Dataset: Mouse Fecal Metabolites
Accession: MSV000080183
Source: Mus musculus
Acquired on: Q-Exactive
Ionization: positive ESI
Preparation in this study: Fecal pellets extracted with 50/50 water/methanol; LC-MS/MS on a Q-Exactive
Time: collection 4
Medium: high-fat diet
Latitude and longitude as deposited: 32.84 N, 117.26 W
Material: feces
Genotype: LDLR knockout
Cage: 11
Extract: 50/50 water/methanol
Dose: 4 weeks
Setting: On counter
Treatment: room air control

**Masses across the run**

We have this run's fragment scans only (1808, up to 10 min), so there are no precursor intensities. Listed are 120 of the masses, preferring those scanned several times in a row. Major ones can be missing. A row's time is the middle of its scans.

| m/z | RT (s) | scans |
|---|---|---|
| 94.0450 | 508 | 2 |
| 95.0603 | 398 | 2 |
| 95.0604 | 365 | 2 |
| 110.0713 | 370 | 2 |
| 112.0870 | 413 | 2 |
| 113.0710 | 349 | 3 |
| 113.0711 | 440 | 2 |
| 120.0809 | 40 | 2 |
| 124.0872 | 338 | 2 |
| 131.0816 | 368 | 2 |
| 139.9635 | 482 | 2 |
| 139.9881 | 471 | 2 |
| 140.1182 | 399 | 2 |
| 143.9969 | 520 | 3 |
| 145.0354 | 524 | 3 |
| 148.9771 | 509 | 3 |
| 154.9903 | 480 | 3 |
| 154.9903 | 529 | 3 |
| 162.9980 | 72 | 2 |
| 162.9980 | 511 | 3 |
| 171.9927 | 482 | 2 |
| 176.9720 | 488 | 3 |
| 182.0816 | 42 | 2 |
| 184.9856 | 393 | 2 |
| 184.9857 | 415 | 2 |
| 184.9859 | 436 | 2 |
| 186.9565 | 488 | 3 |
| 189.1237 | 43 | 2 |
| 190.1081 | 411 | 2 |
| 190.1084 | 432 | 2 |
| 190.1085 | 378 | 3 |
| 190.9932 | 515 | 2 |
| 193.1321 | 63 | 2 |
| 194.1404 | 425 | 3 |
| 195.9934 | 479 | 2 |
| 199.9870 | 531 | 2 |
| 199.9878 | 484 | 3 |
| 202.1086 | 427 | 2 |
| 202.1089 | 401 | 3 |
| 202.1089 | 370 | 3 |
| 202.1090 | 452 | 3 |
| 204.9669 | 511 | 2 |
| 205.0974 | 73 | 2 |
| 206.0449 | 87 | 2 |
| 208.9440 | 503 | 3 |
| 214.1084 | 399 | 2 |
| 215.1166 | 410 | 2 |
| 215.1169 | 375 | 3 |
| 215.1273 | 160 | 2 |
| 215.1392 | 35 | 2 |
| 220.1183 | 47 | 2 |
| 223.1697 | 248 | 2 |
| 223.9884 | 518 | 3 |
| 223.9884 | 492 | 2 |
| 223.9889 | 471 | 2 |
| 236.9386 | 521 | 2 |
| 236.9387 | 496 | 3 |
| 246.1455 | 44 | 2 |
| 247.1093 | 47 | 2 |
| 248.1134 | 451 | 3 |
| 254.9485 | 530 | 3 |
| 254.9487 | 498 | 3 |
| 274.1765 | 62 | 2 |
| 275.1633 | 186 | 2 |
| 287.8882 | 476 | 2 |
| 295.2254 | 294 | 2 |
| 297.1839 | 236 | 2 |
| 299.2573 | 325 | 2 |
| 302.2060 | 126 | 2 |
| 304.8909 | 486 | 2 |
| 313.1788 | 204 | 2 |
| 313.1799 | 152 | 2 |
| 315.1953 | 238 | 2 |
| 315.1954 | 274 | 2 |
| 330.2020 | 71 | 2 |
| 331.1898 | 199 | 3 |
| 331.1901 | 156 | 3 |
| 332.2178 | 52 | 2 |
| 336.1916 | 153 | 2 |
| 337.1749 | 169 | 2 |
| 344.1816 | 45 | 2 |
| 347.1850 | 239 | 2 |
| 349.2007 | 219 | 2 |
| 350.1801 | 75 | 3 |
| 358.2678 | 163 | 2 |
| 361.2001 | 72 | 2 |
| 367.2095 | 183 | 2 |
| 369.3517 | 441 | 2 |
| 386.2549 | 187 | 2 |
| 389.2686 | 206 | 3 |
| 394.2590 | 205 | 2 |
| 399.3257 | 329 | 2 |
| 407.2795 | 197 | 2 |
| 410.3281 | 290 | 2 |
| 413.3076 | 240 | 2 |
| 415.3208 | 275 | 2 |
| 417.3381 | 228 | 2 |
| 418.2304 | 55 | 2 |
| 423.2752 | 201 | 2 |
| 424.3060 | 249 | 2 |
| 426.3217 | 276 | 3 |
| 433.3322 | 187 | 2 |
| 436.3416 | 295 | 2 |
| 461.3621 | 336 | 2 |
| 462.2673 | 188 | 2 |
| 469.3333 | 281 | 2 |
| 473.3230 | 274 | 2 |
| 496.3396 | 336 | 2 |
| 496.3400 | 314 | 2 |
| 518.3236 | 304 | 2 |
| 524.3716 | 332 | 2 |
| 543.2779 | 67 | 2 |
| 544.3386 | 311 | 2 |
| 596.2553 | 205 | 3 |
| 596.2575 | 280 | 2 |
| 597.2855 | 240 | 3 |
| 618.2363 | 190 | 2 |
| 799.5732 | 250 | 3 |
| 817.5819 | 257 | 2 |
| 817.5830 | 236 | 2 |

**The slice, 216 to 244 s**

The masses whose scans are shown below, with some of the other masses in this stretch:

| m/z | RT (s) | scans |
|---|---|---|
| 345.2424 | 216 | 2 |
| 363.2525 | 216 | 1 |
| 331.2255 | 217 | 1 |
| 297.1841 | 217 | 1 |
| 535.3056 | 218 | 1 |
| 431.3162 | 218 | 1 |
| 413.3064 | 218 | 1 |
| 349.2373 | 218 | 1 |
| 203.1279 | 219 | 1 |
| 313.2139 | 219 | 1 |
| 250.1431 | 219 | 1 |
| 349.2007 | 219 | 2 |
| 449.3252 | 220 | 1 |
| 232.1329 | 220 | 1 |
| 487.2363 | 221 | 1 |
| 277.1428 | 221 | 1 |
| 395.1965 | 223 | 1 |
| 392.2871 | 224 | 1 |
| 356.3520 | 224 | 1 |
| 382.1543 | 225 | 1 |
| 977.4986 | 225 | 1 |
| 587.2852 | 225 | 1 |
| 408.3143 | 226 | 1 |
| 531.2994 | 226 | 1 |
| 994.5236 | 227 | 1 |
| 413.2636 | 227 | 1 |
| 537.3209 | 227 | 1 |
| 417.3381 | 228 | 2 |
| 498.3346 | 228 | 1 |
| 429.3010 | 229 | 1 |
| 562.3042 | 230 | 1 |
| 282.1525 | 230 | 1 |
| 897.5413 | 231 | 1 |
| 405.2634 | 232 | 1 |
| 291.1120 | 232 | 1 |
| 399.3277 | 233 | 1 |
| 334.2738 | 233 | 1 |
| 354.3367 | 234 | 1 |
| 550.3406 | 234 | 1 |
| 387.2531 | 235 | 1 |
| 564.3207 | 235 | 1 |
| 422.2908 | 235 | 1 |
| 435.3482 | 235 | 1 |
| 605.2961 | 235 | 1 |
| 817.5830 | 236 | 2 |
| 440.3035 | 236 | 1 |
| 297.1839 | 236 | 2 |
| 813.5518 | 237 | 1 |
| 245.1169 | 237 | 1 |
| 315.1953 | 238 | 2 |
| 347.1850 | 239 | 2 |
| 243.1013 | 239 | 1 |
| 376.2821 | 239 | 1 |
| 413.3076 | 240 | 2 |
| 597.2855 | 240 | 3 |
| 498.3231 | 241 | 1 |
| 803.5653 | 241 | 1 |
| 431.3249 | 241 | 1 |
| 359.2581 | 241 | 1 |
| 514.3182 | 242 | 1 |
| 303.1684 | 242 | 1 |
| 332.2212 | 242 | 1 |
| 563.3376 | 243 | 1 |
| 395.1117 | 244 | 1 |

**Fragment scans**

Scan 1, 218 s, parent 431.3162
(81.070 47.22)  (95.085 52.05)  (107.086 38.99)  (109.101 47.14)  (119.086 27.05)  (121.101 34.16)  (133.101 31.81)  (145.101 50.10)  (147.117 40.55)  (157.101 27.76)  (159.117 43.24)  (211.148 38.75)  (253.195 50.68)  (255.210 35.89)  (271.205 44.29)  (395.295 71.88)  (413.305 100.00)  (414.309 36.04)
Level 3: related to the [M+H]+ ion of 9-acetyl-17-hydroxy-10,14-dimethyl-20-oxahexacyclo[11.9.0.0<2,10>.0<4,9>.0<14, 19>.0<19,21>]docosane, CC(=O)C12CCCCC1CC1C3CC4OC45CC(O)CCC5(C)C3CCC12C, with +C2H4O (+44.0262 Da). Formula C27H42O4, [M+H]+. The formula is firmer than the structure.
Peak assignments: 81.070 C6H9+; 95.085 C7H11+; 107.086 C8H11+; 109.101 C8H13+; 119.086 C9H11+; 121.101 C9H13+; 133.101 C10H13+; 145.101 C11H13+; 147.117 C11H15+; 157.101 C12H13+; 159.117 C12H15+; 211.148 C16H19+; 271.205 C19H27O+ (C8H16O3 lost); 395.295 C27H39O2+ (2 H2O lost); 413.305 C27H41O3+ (H2O lost)

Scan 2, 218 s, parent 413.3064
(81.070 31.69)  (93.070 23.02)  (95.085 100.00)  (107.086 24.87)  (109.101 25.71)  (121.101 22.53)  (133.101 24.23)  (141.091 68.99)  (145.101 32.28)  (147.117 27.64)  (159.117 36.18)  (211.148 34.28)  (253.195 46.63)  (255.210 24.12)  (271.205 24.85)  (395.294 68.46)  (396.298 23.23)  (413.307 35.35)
Appears at about the same time as scan 1, and together they fit one molecule, C27H42O4, as [M+H]+ there and [M+H-H2O]+ here. So this ion is probably C27H41O3+.
Peak assignments: 81.070 C6H9+; 93.070 C7H9+; 95.085 C7H11+; 107.086 C8H11+; 109.101 C8H13+; 121.101 C9H13+; 133.101 C10H13+; 145.101 C11H13+; 147.117 C11H15+; 159.117 C12H15+; 211.148 C16H19+; 271.205 C19H27O+ (C8H14O2 lost); 395.294 C27H39O2+ (H2O lost); 413.307 precursor

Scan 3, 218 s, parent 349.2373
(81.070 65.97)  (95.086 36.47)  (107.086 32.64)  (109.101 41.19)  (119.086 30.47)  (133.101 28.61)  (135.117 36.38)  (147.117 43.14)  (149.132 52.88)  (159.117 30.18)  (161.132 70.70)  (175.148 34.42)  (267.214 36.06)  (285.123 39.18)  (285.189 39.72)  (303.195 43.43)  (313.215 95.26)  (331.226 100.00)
Ion formula C21H33O4+; adduct and structure open.
Peak assignments: 81.070 C6H9+; 95.086 C7H11+; 107.086 C8H11+; 109.101 C8H13+; 119.086 C9H11+; 133.101 C10H13+; 135.117 C10H15+; 147.117 C11H15+; 149.132 C11H17+; 159.117 C12H15+ (C9H18O4 lost); 161.132 C12H17+ (C9H16O4 lost); 175.148 C13H19+ (C8H14O4 lost); 303.195 C19H27O3+ (C2H6O lost); 313.215 C21H29O2+ (2 H2O lost); 331.226 C21H31O3+ (H2O lost)

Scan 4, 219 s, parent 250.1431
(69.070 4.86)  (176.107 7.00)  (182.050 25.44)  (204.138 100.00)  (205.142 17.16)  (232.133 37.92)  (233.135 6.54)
Ion formula C14H20NO3+; adduct and structure open.
Peak assignments: 69.070 C5H9+ (C9H11NO3 lost); 176.107 C11H14NO+ (C3H6O2 lost); 204.138 C13H18NO+ (CH2O2 lost); 232.133 C14H18NO2+ (H2O lost)

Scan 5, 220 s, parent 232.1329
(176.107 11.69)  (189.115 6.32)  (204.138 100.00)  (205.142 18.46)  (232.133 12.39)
Ion formula C14H18NO2+; adduct and structure open.
Peak assignments: 176.107 C11H14NO+ (C3H4O lost); 204.138 C13H18NO+ (CO lost); 232.133 precursor

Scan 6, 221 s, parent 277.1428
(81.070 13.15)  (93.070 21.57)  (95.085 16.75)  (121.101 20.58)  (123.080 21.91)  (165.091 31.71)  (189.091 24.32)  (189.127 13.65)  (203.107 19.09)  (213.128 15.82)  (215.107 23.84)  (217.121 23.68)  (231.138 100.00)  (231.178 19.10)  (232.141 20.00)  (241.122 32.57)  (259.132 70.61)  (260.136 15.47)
Ion formula C16H21O4+; adduct and structure open.
Chance of each structure: CC1=C(C)C(=O)C(CCC2(C)CCC(=O)O2)=C(C)C1=O as [M+H]+: 0.17; Tocopheronic acid, CC1=C(C)C(=O)C(CCC(C)(O)CCC(=O)O)=C(C)C1=O as [M+H-H2O]+: 0.11; CC(=CCC1=C(C)C(=O)C(C)=C(C)C1=O)CCC(=O)O as [M+H]+: 0.09; something else: 0.63
Peak assignments: 81.070 C6H9+ (C10H12O4 lost); 93.070 C7H9+ (C9H12O4 lost); 95.085 C7H11+ (C9H10O4 lost); 121.101 C9H13+ (C7H8O4 lost); 123.080 C8H11O+ (C8H10O3 lost); 165.091 C10H13O2+ (C6H8O2 lost); 189.091 C12H13O2+ (C4H8O2 lost); 189.127 C13H17O+ (C3H4O3 lost); 203.107 C13H15O2+ (C3H6O2 lost); 213.128 C15H17O+ (CH2O2 + H2O lost); 215.107 C14H15O2+ (C2H6O2 lost); 217.121 C14H17O2+ (C2H4O2 lost); 231.138 C15H19O2+ (CH2O2 lost); 241.122 C16H17O2+ (2 H2O lost); 259.132 C16H19O3+ (H2O lost)

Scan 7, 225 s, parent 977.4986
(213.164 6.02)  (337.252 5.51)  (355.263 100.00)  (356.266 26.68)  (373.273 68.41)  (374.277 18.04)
Ion formula C48H81O16S2+; adduct and structure open.
Chance of each structure for C24H40O8S [2M+H]+: Cholic acid 3-sulfate, CC(CCC(=O)O)C1CCC2C3C(O)CC4CC(OS(=O)(=O)O)CCC4(C)C3CC(O)C12C: 0.13; something else: 0.87
Peak assignments: 213.164 C16H21+; 337.252 C24H33O+; 355.263 C24H35O2+; 373.273 C24H37O3+

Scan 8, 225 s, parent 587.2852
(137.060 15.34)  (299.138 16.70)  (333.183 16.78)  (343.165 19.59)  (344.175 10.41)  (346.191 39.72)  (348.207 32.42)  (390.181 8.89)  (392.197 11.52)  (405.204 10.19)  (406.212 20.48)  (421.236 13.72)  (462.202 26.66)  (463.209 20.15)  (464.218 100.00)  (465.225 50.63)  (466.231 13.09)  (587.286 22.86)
C33H39N4O6+; most likely C33H38N4O6 as [M+H]+. No structure assigned.
Chance of each structure for C33H38N4O6 [M+H]+: C=CC1=C(C)C(Cc2[nH]c(C=c3[nH]c(=CC4=NC(=O)C(C)C4=CC)c(C)c3CCC(=O)O)c(CCC(=O)O)c2C)NC1=O: 0.22; something else: 0.78
Peak assignments: 137.060 C8H9O2+; 299.138 C17H19N2O3+; 343.165 C19H23N2O4+; 344.175 C22H22N3O+; 346.191 C22H24N3O+; 348.207 C22H26N3O+; 390.181 C23H24N3O3+ (C10H15NO3 lost); 392.197 C23H26N3O3+ (C10H13NO3 lost); 406.212 C24H28N3O3+ (C9H11NO3 lost); 462.202 C26H28N3O5+ (C7H11NO lost); 463.209 C28H31O6+ (C5H8N4 lost); 464.218 C26H30N3O5+ (C7H9NO lost); 465.225 C28H33O6+ (C5H6N4 lost); 587.286 precursor

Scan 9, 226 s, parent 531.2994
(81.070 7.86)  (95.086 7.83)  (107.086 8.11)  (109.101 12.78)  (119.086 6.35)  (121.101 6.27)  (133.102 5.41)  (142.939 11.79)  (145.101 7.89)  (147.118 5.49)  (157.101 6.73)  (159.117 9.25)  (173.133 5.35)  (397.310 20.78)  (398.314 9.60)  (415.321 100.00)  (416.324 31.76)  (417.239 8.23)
C27H47O8S+; most likely C27H46O8S as [M+H]+. No structure assigned.

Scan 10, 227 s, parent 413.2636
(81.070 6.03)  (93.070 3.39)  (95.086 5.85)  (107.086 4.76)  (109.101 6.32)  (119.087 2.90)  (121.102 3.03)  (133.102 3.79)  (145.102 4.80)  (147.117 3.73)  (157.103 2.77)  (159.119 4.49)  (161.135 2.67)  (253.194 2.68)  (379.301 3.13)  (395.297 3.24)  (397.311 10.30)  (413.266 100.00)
C24H38NaO4+; most likely C24H38O4 as [M+Na]+. No structure assigned.
Chance of each structure for C24H38O4 [M+Na]+: Apocholic acid, CC(CCC(=O)O)C1CCC2=C3CCC4CC(O)CCC4(C)C3CC(O)C21C: 0.18; CC(CCC(=O)O)C1CCC2C3CC(=O)C4CC(O)CCC4(C)C3CCC12C: 0.10; 3a,7k-chenodeoxy-cholic-acid, CC(CCC(=O)O)C1CCC2C3C(=O)CC4CC(O)CCC4(C)C3CCC12C: 0.08; 3beta-Hydroxy-11-oxo-5beta-cholan-24-oic Acid, CC(CCC(=O)O)C1CCC2C3CCC4CC(O)CCC4(C)C3C(=O)CC12C: 0.03; something else: 0.61
Peak assignments: 81.070 C6H9+; 93.070 C7H9+; 95.086 C7H11+; 107.086 C8H11+; 109.101 C8H13+; 121.102 C9H13+; 133.102 C10H13+; 145.102 C11H13+; 147.117 C11H15+; 413.266 precursor

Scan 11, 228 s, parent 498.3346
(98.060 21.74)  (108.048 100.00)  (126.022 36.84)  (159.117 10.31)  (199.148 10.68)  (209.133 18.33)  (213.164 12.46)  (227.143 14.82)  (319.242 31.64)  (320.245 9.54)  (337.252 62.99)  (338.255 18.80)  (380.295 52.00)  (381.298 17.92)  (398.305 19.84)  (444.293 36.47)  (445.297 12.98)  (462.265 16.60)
Small ions: 159.117 C12H15+. No formula scored well. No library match.

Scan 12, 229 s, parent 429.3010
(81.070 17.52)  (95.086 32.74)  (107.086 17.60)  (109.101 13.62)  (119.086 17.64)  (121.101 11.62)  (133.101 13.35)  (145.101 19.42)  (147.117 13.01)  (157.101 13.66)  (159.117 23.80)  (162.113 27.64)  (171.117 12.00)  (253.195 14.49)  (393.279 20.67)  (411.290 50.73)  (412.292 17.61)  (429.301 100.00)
Ion formula C27H41O4+; adduct and structure open. This scan alone may not settle the call.
Peak assignments: 81.070 C6H9+; 95.086 C7H11+; 107.086 C8H11+; 109.101 C8H13+; 119.086 C9H11+; 121.101 C9H13+; 133.101 C10H13+; 145.101 C11H13+; 147.117 C11H15+; 157.101 C12H13+; 159.117 C12H15+; 171.117 C13H15+; 253.195 C19H25+ (C8H16O4 lost); 393.279 C27H37O2+ (2 H2O lost); 411.290 C27H39O3+ (H2O lost); 429.301 precursor

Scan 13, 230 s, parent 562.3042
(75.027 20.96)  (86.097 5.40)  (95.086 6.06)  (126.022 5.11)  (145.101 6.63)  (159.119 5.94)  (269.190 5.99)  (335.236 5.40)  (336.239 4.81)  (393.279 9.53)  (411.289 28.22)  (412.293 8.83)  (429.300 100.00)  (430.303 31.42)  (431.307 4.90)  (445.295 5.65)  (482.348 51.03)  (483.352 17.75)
Best ion formula, uncertain: C27H48NO9S+.

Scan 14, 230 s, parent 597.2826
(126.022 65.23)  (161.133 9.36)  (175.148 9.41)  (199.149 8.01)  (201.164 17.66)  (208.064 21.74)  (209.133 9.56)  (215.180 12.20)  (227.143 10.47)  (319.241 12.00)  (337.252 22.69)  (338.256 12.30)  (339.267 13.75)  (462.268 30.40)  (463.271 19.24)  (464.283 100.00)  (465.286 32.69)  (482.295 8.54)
[M+NH4]+ of C26H45NO9S2; best candidate, uncertain: Taurochenodeoxycholic acid 3-sulfate, CC(CCC(=O)NCCS(=O)(=O)O)C1CCC2C3C(O)CC4CC(OS(=O)(=O)O)CCC4(C)C3CCC12C. This scan alone may not settle the call.
Chance of each structure for C26H45NO9S2 [M+NH4]+: Taurochenodeoxycholic acid 3-sulfate, CC(CCC(=O)NCCS(=O)(=O)O)C1CCC2C3C(O)CC4CC(OS(=O)(=O)O)CCC4(C)C3CCC12C: 0.57; taurodeoxycholic acid 3-sulfate, CC(CCC(=O)NCCS(=O)(=O)O)C1CCC2C3CCC4CC(OS(=O)(=O)O)CCC4(C)C3CC(O)C12C: 0.03; something else: 0.40
Peak assignments: 126.022 C2H8NO3S+; 161.133 C12H17+; 175.148 C13H19+; 199.149 C15H19+; 201.164 C15H21+; 208.064 C7H14NO4S+; 215.180 C16H23+; 227.143 C16H19O+; 338.256 C16H36NO6+; 339.267 C24H35O+; 462.268 C22H40NO9+ (C4H9NS2 lost); 463.271 C23H43O7S+ (C3H6N2O2S lost); 464.283 C22H42NO9+ (C4H7NS2 lost); 482.295 C23H48NO5S2+ (C3HNO4 lost)

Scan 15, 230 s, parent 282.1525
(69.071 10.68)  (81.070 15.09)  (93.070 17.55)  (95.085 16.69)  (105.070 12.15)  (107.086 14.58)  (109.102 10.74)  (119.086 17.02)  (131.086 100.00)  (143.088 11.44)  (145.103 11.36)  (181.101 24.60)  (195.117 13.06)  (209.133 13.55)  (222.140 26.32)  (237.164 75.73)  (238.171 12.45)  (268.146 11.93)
Small ions: 131.086 C10H11+, 119.086 C9H11+, 109.102 C8H13+, 107.086 C8H11+, 105.070 C8H9+, 95.085 C7H11+, 93.070 C7H9+, 81.070 C6H9+, 69.071 C5H9+. No formula scored well. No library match.

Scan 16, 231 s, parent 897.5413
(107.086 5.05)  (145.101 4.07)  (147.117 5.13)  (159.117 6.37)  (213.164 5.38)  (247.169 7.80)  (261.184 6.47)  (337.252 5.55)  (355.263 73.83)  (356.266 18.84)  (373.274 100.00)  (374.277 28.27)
Small ions: 159.117 C12H15+, 147.117 C11H15+, 107.086 C8H11+. No formula scored well. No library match.

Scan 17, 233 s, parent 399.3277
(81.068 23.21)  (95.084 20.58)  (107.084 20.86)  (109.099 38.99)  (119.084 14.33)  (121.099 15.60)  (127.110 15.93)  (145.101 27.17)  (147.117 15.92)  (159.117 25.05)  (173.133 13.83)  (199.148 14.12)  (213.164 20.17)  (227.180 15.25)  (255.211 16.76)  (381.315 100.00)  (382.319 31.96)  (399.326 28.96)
C27H43O2+; most likely C27H46O4 as [M+H-2H2O]+. No structure assigned. This scan alone may not settle the call.
Peak assignments: 145.101 C11H13+; 147.117 C11H15+; 159.117 C12H15+; 173.133 C13H17+; 199.148 C15H19+; 213.164 C16H21+ (C11H22O2 lost); 227.180 C17H23+ (C10H20O2 lost); 255.211 C19H27+ (C8H16O2 lost); 381.315 C27H41O+ (H2O lost); 399.326 precursor

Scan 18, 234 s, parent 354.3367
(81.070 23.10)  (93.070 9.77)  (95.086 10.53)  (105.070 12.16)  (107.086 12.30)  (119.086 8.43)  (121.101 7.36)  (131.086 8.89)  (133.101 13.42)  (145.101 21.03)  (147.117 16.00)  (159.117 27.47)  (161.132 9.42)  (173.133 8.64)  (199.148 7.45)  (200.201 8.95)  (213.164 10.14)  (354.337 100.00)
Ranked ion formulas (unconfirmed): C22H44NO2+ 0.54. Top candidate: [M+H]+ of C22H43NO2. If C22H44NO2+: assigned product ions: 200.201 C12H26NO+, 173.133 C13H17+, 161.132 C12H17+, 159.117 C12H15+, 147.117 C11H15+, 145.101 C11H13+, 133.101 C10H13+, 131.086 C10H11+, 121.101 C9H13+, 119.086 C9H11+, 107.086 C8H11+, 105.070 C8H9+, 95.086 C7H11+, 93.070 C7H9+, 81.070 C6H9+. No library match.

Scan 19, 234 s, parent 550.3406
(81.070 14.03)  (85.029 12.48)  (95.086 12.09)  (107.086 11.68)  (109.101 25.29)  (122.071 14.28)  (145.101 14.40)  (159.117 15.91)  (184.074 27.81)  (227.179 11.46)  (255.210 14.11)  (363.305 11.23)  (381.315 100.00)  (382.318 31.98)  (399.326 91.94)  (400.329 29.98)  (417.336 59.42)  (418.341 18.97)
C27H52NO8S+; most likely C27H48O8S as [M+NH4]+. No structure assigned.

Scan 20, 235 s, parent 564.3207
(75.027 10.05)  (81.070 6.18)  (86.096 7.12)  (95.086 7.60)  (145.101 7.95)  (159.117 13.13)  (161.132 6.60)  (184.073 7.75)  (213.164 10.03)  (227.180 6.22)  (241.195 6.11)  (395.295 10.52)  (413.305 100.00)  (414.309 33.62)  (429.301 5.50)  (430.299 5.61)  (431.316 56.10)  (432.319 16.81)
C27H50NO9S+; most likely C27H46O9S as [M+NH4]+. No structure assigned.

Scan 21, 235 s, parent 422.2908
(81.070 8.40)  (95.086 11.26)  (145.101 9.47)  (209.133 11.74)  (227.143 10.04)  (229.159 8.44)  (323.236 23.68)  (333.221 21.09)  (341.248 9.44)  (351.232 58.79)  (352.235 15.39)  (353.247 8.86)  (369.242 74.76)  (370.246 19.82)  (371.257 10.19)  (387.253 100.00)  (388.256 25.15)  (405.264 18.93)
Tentatively 3a-7,12-diketo-cholanic-acid, CC(CCC(=O)O)C1CCC2C3C(=O)CC4CC(O)CCC4(C)C3CC(=O)C12C or a related isomer (C24H36O5, [M+NH4]+). Class: Steroids and steroid derivatives.
Chance of each structure for C24H36O5 [M+NH4]+: 3a-7,12-diketo-cholanic-acid, CC(CCC(=O)O)C1CCC2C3C(=O)CC4CC(O)CCC4(C)C3CC(=O)C12C: 0.34; 3alpha-Hydroxy-1,7-dioxo-5beta-cholan-24-oic Acid, CC(CCC(=O)O)C1CCC2C3C(=O)CC4CC(O)CC(=O)C4(C)C3CCC12C: 0.05; CC(CCC(=O)O)C1CCC2C3CC(=O)C4CC(=O)CCC4(C)C3CC(O)C12C: 0.03; something else: 0.58
Peak assignments: 81.070 C6H9+; 95.086 C7H11+; 145.101 C11H13+; 209.133 C16H17+; 227.143 C16H19O+; 229.159 C16H21O+ (C8H19NO4 lost); 323.236 C23H31O+; 333.221 C24H29O+; 341.248 C23H33O2+; 351.232 C24H31O2+; 369.242 C24H33O3+ (2 H2O + NH3 lost); 387.253 C24H35O4+ (H2O + NH3 lost); 405.264 C24H37O5+ (NH3 lost)

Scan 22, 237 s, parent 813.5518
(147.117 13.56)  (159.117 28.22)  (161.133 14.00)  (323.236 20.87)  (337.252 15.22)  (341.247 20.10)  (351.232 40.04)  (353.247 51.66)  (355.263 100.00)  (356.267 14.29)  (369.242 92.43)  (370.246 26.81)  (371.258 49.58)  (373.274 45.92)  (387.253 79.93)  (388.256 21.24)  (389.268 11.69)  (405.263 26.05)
Best ion formula, uncertain: C48H77O10+. Class: Steroids and steroid derivatives.
Peak assignments: 147.117 C11H15+; 159.117 C12H15+; 161.133 C12H17+; 323.236 C23H31O+; 337.252 C24H33O+; 341.247 C23H33O2+; 351.232 C24H31O2+; 353.247 C24H33O2+; 355.263 C24H35O2+; 369.242 C24H33O3+; 371.258 C24H35O3+; 373.274 C24H37O3+; 387.253 C24H35O4+; 389.268 C24H37O4+; 405.263 C24H37O5+

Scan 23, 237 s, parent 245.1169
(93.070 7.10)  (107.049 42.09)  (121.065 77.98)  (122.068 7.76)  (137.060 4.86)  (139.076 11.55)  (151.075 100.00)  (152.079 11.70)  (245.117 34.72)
[M+H]+ of C15H16O3; probably Batatasin IV, COc1cc(O)cc(CCc2ccccc2O)c1 or a near isomer.
Chance of each structure for C15H16O3 [M+H]+: Batatasin IV, COc1cc(O)cc(CCc2ccccc2O)c1: 0.42; COc1cc(O)cc(CCc2ccc(O)cc2)c1: 0.23; batatasin III, COc1cc(O)cc(CCc2cccc(O)c2)c1: 0.09; something else: 0.26
Peak assignments: 93.070 C7H9+ (C8H8O3 lost); 107.049 C7H7O+ (C8H10O2 lost); 121.065 C8H9O+ (C7H8O2 lost); 137.060 C8H9O2+ (C7H8O lost); 139.076 C8H11O2+ (C7H6O lost); 151.075 C9H11O2+ (C6H6O lost); 245.117 precursor

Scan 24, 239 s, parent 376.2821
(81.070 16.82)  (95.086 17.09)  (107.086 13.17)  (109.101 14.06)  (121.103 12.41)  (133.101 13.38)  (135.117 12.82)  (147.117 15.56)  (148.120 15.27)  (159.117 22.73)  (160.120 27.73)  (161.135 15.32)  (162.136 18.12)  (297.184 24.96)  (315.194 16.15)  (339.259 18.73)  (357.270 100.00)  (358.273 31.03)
Best ion formula, uncertain: C23H38NO3+.

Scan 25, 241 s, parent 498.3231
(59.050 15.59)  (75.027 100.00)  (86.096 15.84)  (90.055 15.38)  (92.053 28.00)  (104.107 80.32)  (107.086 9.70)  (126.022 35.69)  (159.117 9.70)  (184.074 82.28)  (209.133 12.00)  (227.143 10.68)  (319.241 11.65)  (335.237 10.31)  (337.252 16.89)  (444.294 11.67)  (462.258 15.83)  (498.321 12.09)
Precursor loses 3 H2O to 444.294. Ranked ion formulas (unconfirmed): C27H48NO5S+ 0.51. Top candidate: [M+H]+ of C27H47NO5S. If C27H48NO5S+: assigned product ions: 444.294 C27H42NO2S+, 337.252 C24H33O+, 335.237 C24H31O+, 319.241 C24H31+, 227.143 C16H19O+, 209.133 C16H17+, 159.117 C12H15+, 126.022 C2H8NO3S+, 107.086 C8H11+, 104.107 C5H14NO+, 92.053 C3H10NS+, 90.055 C3H8NO2+, 86.096 C5H12N+, 75.027 C3H7S+, 59.050 C3H7O+. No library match.

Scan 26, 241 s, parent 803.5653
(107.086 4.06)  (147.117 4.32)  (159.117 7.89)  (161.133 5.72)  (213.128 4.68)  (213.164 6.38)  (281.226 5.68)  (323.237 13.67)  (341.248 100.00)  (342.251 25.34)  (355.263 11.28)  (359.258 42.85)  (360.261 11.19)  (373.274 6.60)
Small ions: 161.133 C12H17+, 159.117 C12H15+. No formula scored well. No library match.

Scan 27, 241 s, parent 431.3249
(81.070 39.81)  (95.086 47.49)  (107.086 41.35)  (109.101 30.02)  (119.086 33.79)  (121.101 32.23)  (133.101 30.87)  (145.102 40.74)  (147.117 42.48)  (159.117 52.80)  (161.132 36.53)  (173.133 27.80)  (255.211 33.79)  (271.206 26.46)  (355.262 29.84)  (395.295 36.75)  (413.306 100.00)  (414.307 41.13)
Best ion formula, uncertain: C26H43N2O3+. This ion alone may not settle the call.
Peak assignments: 81.070 C6H9+; 95.086 C7H11+; 107.086 C8H11+; 109.101 C8H13+; 119.086 C9H11+; 121.101 C9H13+; 133.101 C10H13+; 145.102 C11H13+; 147.117 C11H15+; 159.117 C12H15+; 161.132 C12H17+; 173.133 C13H17+; 255.211 C19H27+ (C7H16N2O3 lost); 271.206 C19H27O+ (C7H16N2O2 lost); 355.262 C24H35O2+ (C2H8N2O lost)

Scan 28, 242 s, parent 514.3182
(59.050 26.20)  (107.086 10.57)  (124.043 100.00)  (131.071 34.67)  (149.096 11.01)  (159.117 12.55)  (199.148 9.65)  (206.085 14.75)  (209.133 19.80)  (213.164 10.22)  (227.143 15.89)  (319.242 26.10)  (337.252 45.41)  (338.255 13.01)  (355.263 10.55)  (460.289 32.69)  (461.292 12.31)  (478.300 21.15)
Tentatively CC(CCC(=O)NCCS(C)(=O)=O)C1CCC2C3C(O)CC4CC(O)CCC4(C)C3CC(O)C12C or a related isomer (C27H47NO6S, [M+H]+).
Chance of each structure for C27H47NO6S [M+H]+: CC(CCC(=O)NCCS(C)(=O)=O)C1CCC2C3C(O)CC4CC(O)CCC4(C)C3CC(O)C12C: 0.25; CC(CCC(=O)NCCS(C)(=O)=O)C1CCC2C3C(O)C(O)C4CC(O)CCC4(C)C3CCC12C (in silico): 0.06; something else: 0.69
Peak assignments: 59.050 C3H7O+; 107.086 C8H11+; 124.043 C3H10NO2S+; 131.071 C6H11O3+; 149.096 C10H13O+; 159.117 C12H15+; 199.148 C15H19+; 206.085 C8H16NO3S+; 209.133 C16H17+; 213.164 C16H21+; 227.143 C16H19O+; 319.242 C24H31+; 337.252 C24H33O+; 355.263 C24H35O2+; 460.289 C27H42NO3S+ (3 H2O lost); 478.300 C27H44NO4S+ (2 H2O lost)

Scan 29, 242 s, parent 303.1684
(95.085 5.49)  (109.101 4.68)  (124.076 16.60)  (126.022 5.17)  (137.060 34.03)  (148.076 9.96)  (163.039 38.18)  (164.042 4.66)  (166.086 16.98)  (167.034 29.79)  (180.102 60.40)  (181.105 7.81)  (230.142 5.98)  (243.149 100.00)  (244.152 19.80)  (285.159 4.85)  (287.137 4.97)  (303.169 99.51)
C17H23N2O3+; most likely C17H22N2O3 as [M+H]+. No structure assigned. This scan alone may not settle the call.
Chance of each structure for C17H22N2O3 [M+H]+: CCC1=C(C)C(=O)NC1=Cc1[nH]c(C)c(CCC(=O)O)c1C: 0.13; something else: 0.87
Peak assignments: 95.085 C7H11+; 109.101 C8H13+ (C9H10N2O3 lost); 124.076 C7H10NO+ (C10H13NO2 lost); 137.060 C8H9O2+ (C9H14N2O lost); 148.076 C9H10NO+ (C8H13NO2 lost); 163.039 C9H7O3+ (C8H16N2 lost); 166.086 C9H12NO2+ (C8H11NO lost); 180.102 C10H14NO2+ (C7H9NO lost); 243.149 C15H19N2O+ (C2H4O2 lost); 285.159 C17H21N2O2+ (H2O lost); 287.137 C16H19N2O3+ (CH4 lost); 303.169 precursor

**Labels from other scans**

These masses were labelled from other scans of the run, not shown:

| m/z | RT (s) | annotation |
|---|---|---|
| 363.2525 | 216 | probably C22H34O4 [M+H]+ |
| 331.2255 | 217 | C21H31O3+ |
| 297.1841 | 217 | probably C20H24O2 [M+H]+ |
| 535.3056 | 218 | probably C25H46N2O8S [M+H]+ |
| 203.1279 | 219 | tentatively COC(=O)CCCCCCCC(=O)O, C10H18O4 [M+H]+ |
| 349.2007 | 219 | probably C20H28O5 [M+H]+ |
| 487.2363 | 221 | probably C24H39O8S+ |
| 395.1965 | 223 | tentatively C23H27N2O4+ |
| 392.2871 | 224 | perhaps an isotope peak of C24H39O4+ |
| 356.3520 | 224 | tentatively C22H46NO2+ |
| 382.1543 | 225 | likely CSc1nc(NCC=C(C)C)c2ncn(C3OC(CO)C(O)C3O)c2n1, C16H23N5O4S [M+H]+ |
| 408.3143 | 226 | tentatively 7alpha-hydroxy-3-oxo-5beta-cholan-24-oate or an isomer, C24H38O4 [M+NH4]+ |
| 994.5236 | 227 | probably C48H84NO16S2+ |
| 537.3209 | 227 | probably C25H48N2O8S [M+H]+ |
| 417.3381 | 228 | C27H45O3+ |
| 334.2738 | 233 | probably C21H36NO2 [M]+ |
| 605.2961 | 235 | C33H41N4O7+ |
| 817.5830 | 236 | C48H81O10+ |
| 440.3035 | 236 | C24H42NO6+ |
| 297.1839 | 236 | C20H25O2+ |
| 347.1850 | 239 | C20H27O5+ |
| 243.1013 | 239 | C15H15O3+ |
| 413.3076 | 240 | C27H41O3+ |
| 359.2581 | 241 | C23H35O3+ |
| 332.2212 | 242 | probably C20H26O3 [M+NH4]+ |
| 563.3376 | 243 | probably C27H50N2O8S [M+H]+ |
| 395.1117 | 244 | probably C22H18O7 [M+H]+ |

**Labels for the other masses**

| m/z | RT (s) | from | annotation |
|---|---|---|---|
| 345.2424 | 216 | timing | probably [M+H-H2O]+ of the molecule that gives 363.2525 (C22H34O4) |
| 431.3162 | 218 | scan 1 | probably C27H42O4 [M+H]+ |
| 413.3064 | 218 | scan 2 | C27H41O3+ |
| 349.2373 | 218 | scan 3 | C21H33O4+ |
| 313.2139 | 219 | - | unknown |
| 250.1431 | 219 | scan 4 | C14H20NO3+ |
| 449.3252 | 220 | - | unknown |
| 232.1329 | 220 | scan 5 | C14H18NO2+ |
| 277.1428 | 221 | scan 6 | C16H21O4+ |
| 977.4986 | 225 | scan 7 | C48H81O16S2+ |
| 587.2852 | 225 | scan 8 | probably C33H38N4O6 [M+H]+ |
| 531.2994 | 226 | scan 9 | probably C27H46O8S [M+H]+ |
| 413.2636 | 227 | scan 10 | probably C24H38O4 [M+Na]+ |
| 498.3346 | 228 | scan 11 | unknown |
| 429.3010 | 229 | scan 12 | probably C27H41O4+ |
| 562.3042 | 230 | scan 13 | tentatively C27H48NO9S+ |
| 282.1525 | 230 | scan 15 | unknown |
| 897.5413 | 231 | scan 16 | unknown |
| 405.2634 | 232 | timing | probably [M+H]+ of the molecule that gives 422.2908 (tentatively 3a-7,12-diketo-cholanic-acid or an isomer) |
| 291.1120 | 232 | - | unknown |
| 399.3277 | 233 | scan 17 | probably C27H46O4 [M+H-2H2O]+ |
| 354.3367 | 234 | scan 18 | unknown |
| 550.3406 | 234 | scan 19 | probably C27H48O8S [M+NH4]+ |
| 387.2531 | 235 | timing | probably [M+H-H2O]+ of the molecule that gives 422.2908 (tentatively 3a-7,12-diketo-cholanic-acid or an isomer) |
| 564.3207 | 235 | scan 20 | probably C27H46O9S [M+NH4]+ |
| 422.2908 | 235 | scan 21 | tentatively 3a-7,12-diketo-cholanic-acid or an isomer, C24H36O5 [M+NH4]+ |
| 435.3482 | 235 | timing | probably [M+H]+ of the molecule that gives 399.3277 (C27H46O4) |
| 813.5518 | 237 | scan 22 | tentatively C48H77O10+ |
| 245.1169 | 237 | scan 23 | likely Batatasin IV or an isomer, C15H16O3 [M+H]+ |
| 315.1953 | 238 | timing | probably [M+H]+ of the molecule that gives 332.2212 (C20H26O3) |
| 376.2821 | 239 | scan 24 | tentatively C23H38NO3+ |
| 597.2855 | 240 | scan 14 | tentatively Taurochenodeoxycholic acid 3-sulfate, C26H45NO9S2 [M+NH4]+ |
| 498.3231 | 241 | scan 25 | unknown |
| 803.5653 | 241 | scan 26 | unknown |
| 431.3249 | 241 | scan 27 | tentatively C26H43N2O3+ |
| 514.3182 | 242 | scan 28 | tentatively CC(CCC(=O)NCCS(C)(=O)=O)C1CCC2C3C(O)CC4CC(O)CCC4(C)C3CC(O)C12C or an isomer, C27H47NO6S [M+H]+ |
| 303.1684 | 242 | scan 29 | probably C17H22N2O3 [M+H]+ |

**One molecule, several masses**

- At 216 s, 2 masses probably come from one molecule, C22H34O4: 363.2525 [M+H]+ and 345.2424 [M+H-H2O]+.
- At 233 s, 2 masses probably come from one molecule, C27H46O4: 399.3277 [M+H-2H2O]+ and 435.3482 [M+H]+.
- At 235 s, 3 masses probably come from one molecule, tentatively 3a-7,12-diketo-cholanic-acid or an isomer (C24H36O5): 422.2908 [M+NH4]+, 405.2634 [M+H]+ and 387.2531 [M+H-H2O]+.
- At 242 s, 2 masses probably come from one molecule, C20H26O3: 332.2212 [M+NH4]+ and 315.1953 [M+H]+.